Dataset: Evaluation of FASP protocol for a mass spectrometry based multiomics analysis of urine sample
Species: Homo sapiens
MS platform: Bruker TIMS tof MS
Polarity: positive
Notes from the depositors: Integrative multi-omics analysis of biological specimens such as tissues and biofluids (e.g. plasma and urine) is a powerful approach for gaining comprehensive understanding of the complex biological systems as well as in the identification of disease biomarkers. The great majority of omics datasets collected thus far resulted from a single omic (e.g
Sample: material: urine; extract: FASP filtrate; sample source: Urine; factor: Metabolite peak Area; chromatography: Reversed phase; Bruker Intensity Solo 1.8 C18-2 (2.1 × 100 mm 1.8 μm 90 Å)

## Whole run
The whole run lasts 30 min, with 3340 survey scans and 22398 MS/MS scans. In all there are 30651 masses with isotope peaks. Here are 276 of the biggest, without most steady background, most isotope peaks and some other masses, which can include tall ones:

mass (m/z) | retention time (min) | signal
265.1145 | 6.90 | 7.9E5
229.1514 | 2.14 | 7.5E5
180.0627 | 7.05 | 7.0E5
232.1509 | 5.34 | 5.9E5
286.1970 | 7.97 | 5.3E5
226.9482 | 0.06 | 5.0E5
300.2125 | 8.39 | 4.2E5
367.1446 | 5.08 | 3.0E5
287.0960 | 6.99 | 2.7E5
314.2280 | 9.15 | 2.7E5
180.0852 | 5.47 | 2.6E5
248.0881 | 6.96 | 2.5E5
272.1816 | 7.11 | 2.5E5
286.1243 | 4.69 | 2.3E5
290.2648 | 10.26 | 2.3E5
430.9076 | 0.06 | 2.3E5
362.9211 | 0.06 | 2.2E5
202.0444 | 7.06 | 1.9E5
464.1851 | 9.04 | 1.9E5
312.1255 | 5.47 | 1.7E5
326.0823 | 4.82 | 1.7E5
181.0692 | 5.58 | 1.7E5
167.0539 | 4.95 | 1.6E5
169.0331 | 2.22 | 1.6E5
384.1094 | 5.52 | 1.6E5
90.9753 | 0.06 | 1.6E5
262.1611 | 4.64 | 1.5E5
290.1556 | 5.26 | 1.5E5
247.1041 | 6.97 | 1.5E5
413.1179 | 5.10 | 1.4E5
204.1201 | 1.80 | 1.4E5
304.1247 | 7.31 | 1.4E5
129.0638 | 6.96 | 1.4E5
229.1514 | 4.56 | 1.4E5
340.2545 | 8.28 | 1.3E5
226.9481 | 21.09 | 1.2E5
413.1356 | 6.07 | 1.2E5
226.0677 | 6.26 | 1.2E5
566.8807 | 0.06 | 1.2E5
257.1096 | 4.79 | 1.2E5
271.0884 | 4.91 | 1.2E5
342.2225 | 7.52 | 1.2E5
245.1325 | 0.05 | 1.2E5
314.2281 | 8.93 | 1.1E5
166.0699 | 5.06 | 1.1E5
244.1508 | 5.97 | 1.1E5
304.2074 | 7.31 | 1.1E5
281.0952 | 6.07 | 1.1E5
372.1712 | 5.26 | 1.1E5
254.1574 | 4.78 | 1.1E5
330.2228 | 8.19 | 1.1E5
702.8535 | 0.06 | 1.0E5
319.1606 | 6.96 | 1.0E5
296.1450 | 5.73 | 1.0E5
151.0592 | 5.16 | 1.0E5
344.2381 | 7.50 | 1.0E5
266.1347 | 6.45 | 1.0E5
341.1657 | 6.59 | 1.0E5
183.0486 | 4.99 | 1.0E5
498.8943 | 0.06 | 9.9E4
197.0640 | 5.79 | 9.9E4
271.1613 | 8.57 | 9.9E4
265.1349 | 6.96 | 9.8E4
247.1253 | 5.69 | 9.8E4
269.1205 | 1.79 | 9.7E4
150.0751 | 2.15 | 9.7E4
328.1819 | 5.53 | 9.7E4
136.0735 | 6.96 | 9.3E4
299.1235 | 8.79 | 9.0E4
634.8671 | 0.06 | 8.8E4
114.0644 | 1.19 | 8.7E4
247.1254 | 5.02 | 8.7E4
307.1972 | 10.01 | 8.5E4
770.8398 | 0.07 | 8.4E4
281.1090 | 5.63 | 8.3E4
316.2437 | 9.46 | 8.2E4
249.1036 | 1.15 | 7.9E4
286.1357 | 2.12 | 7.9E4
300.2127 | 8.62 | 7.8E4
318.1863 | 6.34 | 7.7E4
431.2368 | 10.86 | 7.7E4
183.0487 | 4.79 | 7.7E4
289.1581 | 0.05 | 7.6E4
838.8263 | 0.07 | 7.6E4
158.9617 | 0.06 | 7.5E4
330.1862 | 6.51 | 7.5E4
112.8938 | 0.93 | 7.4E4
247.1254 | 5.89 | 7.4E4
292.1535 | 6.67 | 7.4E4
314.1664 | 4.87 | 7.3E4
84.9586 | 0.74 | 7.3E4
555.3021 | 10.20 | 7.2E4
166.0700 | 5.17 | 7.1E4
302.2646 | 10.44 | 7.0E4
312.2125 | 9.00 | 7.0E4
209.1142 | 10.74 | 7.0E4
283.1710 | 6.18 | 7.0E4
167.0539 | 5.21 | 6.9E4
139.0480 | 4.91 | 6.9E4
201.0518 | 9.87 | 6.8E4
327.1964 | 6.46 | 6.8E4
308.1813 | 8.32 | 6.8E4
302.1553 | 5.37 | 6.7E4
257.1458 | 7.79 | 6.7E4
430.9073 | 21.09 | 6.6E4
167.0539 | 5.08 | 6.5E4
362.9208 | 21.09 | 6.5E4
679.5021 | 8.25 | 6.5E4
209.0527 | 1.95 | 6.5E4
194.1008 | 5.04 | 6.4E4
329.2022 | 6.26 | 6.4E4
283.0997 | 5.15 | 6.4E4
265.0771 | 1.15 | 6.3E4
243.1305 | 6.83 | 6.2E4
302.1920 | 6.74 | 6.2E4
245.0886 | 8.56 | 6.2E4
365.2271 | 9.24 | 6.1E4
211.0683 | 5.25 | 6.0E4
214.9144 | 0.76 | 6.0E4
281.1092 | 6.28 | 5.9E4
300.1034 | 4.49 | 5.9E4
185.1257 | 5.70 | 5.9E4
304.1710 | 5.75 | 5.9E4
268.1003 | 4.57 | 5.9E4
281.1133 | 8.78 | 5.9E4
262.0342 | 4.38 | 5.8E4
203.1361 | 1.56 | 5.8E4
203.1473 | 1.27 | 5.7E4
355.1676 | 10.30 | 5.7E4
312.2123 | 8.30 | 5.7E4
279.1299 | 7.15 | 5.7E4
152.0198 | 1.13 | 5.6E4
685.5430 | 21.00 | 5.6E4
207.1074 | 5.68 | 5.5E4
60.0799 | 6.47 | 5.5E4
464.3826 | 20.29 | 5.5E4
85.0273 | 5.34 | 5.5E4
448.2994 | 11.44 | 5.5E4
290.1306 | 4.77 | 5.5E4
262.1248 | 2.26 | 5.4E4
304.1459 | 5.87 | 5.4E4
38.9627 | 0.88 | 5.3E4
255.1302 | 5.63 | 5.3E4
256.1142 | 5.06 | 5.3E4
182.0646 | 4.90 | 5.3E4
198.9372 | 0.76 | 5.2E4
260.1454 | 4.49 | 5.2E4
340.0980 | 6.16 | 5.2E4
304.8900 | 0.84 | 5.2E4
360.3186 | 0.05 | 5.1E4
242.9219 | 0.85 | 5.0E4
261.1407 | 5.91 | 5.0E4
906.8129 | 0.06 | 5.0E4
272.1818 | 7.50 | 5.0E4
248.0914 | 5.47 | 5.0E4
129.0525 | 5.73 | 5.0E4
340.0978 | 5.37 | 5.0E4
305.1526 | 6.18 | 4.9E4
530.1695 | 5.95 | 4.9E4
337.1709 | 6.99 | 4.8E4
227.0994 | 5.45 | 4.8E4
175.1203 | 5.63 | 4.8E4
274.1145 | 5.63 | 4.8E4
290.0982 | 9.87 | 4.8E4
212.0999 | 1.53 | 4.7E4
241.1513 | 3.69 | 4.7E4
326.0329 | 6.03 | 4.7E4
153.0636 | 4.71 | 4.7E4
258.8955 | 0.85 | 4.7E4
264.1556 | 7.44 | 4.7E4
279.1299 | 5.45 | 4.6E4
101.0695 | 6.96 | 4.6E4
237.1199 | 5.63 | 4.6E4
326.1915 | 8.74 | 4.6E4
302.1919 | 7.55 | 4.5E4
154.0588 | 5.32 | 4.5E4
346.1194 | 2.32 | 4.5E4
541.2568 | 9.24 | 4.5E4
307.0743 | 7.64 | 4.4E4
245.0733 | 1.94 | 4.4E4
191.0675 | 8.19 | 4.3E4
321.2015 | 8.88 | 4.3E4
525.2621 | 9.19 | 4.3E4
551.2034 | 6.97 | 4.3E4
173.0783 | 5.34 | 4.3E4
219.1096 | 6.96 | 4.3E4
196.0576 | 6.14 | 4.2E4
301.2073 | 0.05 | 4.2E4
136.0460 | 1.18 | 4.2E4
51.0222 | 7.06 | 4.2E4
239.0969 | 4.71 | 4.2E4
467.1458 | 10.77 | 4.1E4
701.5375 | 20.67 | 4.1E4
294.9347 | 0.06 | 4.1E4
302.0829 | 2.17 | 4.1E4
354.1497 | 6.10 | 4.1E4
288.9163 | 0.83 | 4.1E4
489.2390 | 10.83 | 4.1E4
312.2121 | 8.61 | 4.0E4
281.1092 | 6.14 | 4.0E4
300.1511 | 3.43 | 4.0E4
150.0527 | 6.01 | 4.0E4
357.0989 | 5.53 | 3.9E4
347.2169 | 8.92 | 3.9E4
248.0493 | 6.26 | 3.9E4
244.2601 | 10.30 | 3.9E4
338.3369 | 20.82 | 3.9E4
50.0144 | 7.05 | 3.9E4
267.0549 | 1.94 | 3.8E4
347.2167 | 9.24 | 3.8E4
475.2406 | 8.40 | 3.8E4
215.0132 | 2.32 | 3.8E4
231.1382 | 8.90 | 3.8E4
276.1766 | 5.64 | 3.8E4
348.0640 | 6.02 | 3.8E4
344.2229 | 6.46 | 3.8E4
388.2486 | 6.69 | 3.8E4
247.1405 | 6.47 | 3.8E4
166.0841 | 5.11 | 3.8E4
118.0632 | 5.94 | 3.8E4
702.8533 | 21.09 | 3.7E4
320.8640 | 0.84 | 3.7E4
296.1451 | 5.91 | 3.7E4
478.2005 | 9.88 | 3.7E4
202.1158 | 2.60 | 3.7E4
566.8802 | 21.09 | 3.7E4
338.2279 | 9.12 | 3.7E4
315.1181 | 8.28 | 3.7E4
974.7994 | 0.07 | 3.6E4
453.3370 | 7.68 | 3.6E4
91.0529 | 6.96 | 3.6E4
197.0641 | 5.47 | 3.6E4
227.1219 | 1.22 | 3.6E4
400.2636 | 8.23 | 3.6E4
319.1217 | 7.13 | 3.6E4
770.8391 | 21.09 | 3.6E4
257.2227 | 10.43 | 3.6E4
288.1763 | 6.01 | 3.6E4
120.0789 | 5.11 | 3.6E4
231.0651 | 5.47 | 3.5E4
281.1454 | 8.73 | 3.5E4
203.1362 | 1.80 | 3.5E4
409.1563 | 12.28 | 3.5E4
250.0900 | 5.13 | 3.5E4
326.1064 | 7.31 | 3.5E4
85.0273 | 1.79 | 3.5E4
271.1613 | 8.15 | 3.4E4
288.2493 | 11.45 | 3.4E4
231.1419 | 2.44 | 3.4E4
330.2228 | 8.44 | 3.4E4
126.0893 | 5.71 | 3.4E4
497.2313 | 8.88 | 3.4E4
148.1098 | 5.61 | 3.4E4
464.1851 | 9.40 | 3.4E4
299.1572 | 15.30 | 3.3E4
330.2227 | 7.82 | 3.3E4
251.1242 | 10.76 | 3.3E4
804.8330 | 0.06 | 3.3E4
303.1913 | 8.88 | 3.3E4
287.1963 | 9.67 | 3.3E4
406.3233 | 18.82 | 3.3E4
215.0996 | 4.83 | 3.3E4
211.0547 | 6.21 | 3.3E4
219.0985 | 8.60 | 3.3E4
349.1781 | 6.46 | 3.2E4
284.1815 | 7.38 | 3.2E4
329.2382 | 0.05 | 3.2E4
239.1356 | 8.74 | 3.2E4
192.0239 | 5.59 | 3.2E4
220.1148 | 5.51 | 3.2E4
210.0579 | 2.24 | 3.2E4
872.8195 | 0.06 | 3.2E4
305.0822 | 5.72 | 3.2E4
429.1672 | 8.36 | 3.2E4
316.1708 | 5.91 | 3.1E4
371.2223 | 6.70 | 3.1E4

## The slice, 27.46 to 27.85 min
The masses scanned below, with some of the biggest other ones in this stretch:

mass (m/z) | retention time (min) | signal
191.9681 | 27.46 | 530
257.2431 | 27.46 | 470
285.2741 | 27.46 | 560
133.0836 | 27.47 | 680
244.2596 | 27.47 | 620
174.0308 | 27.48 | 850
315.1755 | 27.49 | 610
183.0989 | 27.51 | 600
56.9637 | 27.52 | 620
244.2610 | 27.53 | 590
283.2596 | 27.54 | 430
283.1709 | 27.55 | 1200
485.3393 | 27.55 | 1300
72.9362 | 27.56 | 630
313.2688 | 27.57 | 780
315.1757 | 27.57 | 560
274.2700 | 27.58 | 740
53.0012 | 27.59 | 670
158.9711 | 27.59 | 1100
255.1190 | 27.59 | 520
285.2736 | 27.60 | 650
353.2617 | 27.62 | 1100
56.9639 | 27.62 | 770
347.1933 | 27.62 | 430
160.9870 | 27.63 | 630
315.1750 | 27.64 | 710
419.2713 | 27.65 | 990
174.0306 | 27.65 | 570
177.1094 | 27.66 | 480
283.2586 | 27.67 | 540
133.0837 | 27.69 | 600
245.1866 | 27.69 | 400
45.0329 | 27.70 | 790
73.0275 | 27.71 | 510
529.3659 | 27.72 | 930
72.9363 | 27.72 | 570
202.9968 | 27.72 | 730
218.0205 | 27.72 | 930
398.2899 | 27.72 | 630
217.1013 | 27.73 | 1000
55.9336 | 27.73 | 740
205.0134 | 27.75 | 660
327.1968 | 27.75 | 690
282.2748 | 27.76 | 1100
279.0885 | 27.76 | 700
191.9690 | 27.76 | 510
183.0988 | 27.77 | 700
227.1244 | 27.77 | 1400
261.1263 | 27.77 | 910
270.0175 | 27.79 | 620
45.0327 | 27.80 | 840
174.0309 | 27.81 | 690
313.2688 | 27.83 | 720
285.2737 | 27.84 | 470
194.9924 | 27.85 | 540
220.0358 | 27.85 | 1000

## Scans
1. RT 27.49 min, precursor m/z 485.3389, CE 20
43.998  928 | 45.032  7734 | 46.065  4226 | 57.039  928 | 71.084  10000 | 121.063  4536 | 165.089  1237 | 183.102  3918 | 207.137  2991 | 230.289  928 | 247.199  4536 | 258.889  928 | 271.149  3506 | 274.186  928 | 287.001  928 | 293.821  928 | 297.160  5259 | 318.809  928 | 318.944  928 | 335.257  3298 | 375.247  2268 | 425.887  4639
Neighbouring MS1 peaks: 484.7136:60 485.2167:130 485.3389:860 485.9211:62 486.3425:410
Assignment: Small ions: 71.084 C5H11+, 46.065 C2H8N+, 45.032 C2H5O+.

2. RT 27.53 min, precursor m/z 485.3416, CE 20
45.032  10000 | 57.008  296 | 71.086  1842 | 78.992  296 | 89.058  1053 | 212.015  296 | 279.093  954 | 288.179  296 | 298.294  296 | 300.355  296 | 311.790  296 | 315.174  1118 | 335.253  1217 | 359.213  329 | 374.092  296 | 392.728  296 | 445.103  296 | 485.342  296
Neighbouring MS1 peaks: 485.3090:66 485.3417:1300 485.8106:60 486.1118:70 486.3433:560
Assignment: Small ions: 89.058 C4H9O2+, 71.086 C5H11+, 45.032 C2H5O+.

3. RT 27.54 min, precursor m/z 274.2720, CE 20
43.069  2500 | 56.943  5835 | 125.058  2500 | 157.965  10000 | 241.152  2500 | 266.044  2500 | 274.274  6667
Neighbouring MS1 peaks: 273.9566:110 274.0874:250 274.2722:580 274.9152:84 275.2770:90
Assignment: Best ion formula, uncertain: C16H36NO2+. This ion alone may not settle the call. Much of the strong signal is not assigned to this ion.

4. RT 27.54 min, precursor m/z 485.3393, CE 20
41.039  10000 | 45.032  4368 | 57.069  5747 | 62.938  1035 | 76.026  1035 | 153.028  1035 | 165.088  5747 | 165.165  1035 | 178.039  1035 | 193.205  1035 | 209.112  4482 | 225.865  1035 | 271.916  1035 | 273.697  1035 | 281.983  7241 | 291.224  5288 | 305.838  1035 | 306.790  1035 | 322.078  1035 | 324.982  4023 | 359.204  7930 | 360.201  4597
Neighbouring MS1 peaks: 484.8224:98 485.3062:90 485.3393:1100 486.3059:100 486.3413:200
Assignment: Small ions: 165.165 C12H21+, 57.069 C4H9+, 45.032 C2H5O+, 41.039 C3H5+.

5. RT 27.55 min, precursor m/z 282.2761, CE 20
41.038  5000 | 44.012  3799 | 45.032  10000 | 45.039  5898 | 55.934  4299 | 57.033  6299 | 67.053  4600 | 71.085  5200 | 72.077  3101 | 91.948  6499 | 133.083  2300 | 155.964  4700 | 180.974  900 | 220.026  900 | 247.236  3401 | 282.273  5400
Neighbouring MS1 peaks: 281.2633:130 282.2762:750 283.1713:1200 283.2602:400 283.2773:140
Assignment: Small ions: 71.085 C5H11+, 57.033 C3H5O+, 45.032 C2H5O+, 41.038 C3H5+.

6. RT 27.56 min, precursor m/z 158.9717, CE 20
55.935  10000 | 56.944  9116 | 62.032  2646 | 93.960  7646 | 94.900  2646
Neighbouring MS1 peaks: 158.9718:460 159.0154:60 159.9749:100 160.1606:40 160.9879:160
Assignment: Reads as inorganic or metal-containing ion. Estimated probability 0.65.

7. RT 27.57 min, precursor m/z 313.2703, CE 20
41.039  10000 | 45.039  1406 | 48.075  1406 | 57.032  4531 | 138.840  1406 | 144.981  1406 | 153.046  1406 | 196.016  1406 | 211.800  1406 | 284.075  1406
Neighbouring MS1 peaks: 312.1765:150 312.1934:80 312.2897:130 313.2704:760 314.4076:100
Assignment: Composition C19H37O3+; not identified further. A better scan would help confirm this. Estimated probability 0.96.
Fragment ions: 57.032 C3H5O+; 41.039 C3H5+

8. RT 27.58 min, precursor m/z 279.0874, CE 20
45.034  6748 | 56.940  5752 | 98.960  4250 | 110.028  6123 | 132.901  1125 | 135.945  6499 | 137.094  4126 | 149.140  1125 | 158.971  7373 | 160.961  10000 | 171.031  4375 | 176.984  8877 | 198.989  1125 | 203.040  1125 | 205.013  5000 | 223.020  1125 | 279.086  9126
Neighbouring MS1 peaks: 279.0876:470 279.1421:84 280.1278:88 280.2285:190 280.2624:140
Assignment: Small ions: 45.034 C2H5O+.

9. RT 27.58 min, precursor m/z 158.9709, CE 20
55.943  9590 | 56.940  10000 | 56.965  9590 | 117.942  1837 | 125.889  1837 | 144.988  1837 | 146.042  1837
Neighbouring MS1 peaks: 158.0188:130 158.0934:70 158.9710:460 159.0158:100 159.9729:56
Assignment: Reads as inorganic or metal-containing ion. Estimated probability 0.80.

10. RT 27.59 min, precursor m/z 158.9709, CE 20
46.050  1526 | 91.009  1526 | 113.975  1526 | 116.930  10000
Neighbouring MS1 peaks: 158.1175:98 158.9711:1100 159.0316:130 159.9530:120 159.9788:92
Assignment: Reads as inorganic or metal-containing ion. Estimated probability 0.65.

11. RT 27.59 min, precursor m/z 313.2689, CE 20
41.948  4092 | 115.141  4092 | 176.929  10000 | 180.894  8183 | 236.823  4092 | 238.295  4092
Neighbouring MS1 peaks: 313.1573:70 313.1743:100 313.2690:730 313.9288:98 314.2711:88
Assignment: Composition C19H37O3+; not identified further. A better scan would help confirm this. Much of the strong signal is not assigned to this ion.

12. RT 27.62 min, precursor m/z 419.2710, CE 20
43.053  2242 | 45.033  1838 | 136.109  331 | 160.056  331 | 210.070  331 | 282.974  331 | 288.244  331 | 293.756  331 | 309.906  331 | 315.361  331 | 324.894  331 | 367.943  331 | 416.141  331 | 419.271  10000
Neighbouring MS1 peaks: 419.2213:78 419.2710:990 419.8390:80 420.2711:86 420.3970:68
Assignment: Small ions: 45.033 C2H5O+, 43.053 C3H7+.

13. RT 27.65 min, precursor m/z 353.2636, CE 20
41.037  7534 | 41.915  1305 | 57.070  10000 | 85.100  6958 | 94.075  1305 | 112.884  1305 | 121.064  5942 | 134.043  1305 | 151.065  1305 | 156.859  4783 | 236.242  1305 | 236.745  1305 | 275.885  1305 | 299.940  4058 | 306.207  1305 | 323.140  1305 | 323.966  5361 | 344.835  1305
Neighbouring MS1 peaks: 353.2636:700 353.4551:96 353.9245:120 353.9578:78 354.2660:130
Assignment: Best ion formula, uncertain: C19H38NaO4+. This ion alone may not settle the call. Estimated probability 0.72.
Fragment ions: 121.064 C8H9O+; 85.100 C6H13+; 57.070 C4H9+; 41.037 C3H5+

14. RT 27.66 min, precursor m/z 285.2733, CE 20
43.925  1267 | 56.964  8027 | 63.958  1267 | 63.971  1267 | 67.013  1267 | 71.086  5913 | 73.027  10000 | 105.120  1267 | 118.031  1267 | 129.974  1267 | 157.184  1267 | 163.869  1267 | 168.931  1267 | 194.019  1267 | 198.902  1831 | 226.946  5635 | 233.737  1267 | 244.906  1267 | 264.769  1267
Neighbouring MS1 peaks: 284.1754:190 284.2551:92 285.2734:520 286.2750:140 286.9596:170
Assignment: Best ion formula, uncertain: C18H37O2+. A better scan would help confirm this. Much of the strong signal is not assigned to this ion.

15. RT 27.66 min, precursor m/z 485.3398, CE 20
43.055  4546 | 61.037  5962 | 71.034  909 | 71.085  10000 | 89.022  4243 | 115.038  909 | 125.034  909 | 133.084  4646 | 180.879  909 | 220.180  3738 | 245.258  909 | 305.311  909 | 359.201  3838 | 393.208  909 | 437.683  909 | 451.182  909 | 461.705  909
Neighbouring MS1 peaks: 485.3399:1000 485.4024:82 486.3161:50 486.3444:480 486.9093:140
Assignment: Small ions: 89.022 C3H5O3+, 71.085 C5H11+, 43.055 C3H7+.

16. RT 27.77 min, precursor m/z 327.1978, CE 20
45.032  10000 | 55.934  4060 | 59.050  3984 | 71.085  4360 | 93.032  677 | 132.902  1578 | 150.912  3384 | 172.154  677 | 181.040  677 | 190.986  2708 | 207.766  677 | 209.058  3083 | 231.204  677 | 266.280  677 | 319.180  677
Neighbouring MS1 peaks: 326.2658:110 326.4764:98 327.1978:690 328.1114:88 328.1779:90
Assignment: Small ions: 71.085 C5H11+, 59.050 C3H7O+, 45.032 C2H5O+.

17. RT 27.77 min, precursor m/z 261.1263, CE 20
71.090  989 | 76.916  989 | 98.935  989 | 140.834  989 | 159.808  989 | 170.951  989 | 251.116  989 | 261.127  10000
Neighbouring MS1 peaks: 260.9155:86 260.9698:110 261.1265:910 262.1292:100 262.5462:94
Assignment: Best ion formula, uncertain: C10H22NaO6+. This ion alone may not settle the call.

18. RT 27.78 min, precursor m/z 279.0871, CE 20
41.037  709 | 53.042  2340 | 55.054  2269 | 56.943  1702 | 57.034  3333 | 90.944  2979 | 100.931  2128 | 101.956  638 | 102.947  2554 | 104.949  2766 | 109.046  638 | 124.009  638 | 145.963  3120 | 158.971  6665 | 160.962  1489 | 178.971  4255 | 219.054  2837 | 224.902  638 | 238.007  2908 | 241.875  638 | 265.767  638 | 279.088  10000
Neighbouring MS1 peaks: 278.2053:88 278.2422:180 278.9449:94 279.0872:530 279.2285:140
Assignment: Small ions: 57.034 C3H5O+, 55.054 C4H7+, 41.037 C3H5+.

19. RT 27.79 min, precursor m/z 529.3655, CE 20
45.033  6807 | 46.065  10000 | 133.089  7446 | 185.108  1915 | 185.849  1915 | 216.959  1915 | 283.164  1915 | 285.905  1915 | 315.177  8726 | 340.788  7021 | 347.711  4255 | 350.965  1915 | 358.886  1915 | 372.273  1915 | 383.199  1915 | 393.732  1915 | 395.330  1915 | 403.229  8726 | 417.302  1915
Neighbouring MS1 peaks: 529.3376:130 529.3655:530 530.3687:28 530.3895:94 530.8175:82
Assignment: Small ions: 46.065 C2H8N+, 45.033 C2H5O+.

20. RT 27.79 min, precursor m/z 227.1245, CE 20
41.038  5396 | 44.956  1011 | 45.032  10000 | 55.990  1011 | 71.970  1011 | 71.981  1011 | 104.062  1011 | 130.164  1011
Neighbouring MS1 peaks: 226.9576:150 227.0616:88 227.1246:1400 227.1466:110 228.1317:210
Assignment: Small ions: 45.032 C2H5O+, 41.038 C3H5+. Candidate ion formulas, none certain: C12H19O4+ 0.15.

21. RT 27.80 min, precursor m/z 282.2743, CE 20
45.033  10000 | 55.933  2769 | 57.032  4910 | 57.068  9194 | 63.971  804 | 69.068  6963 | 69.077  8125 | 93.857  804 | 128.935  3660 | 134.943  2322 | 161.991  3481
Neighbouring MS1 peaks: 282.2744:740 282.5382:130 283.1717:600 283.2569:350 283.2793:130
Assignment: Composition C18H36NO+; not identified further. A better scan would help confirm this. Estimated probability 0.95.
Fragment ions: 69.068 C5H9+; 57.068 C4H9+; 57.032 C3H5O+; 45.033 C2H5O+

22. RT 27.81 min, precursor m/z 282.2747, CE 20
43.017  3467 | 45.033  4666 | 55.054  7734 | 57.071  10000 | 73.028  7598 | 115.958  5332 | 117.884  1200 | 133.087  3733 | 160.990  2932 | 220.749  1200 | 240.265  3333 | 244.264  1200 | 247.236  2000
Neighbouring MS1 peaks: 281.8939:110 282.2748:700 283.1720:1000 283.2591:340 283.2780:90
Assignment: Best ion formula, uncertain: C18H36NO+. A better scan would help confirm this. Estimated probability 0.89.
Fragment ions: 244.264 C15H34NO+; 240.265 C16H34N+; 57.071 C4H9+; 55.054 C4H7+; 45.033 C2H5O+; 43.017 C2H3O+

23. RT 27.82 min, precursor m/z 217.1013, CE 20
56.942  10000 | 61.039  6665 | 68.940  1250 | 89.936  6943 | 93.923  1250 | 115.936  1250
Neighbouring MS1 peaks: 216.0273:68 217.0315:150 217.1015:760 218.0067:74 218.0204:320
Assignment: Reads as inorganic or metal-containing ion. A better scan would help confirm this. Estimated probability 0.77.

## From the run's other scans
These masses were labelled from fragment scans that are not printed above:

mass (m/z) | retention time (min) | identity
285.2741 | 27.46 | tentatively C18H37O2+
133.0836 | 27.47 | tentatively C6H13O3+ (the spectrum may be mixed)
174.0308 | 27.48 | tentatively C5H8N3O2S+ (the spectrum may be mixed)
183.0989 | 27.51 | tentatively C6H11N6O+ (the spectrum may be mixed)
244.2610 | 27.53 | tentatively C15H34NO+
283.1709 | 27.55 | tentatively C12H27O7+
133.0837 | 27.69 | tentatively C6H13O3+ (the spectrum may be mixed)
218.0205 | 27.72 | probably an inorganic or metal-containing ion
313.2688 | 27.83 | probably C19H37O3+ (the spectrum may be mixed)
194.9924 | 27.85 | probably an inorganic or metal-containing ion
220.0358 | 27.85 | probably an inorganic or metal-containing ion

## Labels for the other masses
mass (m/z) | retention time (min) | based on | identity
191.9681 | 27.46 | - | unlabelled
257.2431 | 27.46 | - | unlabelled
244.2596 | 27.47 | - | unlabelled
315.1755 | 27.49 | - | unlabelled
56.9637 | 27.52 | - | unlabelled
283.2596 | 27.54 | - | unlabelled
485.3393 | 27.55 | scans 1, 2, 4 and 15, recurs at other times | unlabelled (perhaps background, or a peak's tail)
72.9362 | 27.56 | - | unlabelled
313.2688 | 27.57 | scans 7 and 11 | probably C19H37O3+
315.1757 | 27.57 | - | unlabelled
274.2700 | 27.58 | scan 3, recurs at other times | tentatively C16H36NO2+ (the spectrum may be mixed) (perhaps background, or a peak's tail)
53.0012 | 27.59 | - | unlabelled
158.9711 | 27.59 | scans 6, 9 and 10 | probably an inorganic or metal-containing ion
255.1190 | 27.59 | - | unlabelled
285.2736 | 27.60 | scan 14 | tentatively C18H37O2+ (the spectrum may be mixed)
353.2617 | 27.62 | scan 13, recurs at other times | tentatively C19H38NaO4+ (perhaps background, or a peak's tail)
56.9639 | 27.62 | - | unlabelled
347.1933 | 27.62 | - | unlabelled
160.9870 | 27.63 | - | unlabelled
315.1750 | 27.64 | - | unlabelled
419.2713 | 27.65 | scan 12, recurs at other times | unlabelled (perhaps background, or a peak's tail)
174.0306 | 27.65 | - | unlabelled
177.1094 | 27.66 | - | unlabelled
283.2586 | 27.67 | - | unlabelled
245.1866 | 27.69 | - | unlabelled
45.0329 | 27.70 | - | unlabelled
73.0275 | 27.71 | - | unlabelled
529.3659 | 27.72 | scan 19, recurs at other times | unlabelled (perhaps background, or a peak's tail)
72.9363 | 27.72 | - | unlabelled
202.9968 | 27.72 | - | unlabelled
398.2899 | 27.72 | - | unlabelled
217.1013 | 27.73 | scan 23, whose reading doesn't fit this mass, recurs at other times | unlabelled (perhaps background, or a peak's tail)
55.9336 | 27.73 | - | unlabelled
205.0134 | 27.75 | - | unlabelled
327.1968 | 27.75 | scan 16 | unlabelled
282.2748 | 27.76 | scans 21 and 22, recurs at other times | probably C18H36NO+ (perhaps background, or a peak's tail)
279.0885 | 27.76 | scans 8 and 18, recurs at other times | unlabelled (perhaps background, or a peak's tail)
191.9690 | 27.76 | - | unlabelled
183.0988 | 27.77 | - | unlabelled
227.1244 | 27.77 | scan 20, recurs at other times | unlabelled (perhaps background, or a peak's tail)
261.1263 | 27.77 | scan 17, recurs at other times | tentatively C10H22NaO6+ (perhaps background, or a peak's tail)
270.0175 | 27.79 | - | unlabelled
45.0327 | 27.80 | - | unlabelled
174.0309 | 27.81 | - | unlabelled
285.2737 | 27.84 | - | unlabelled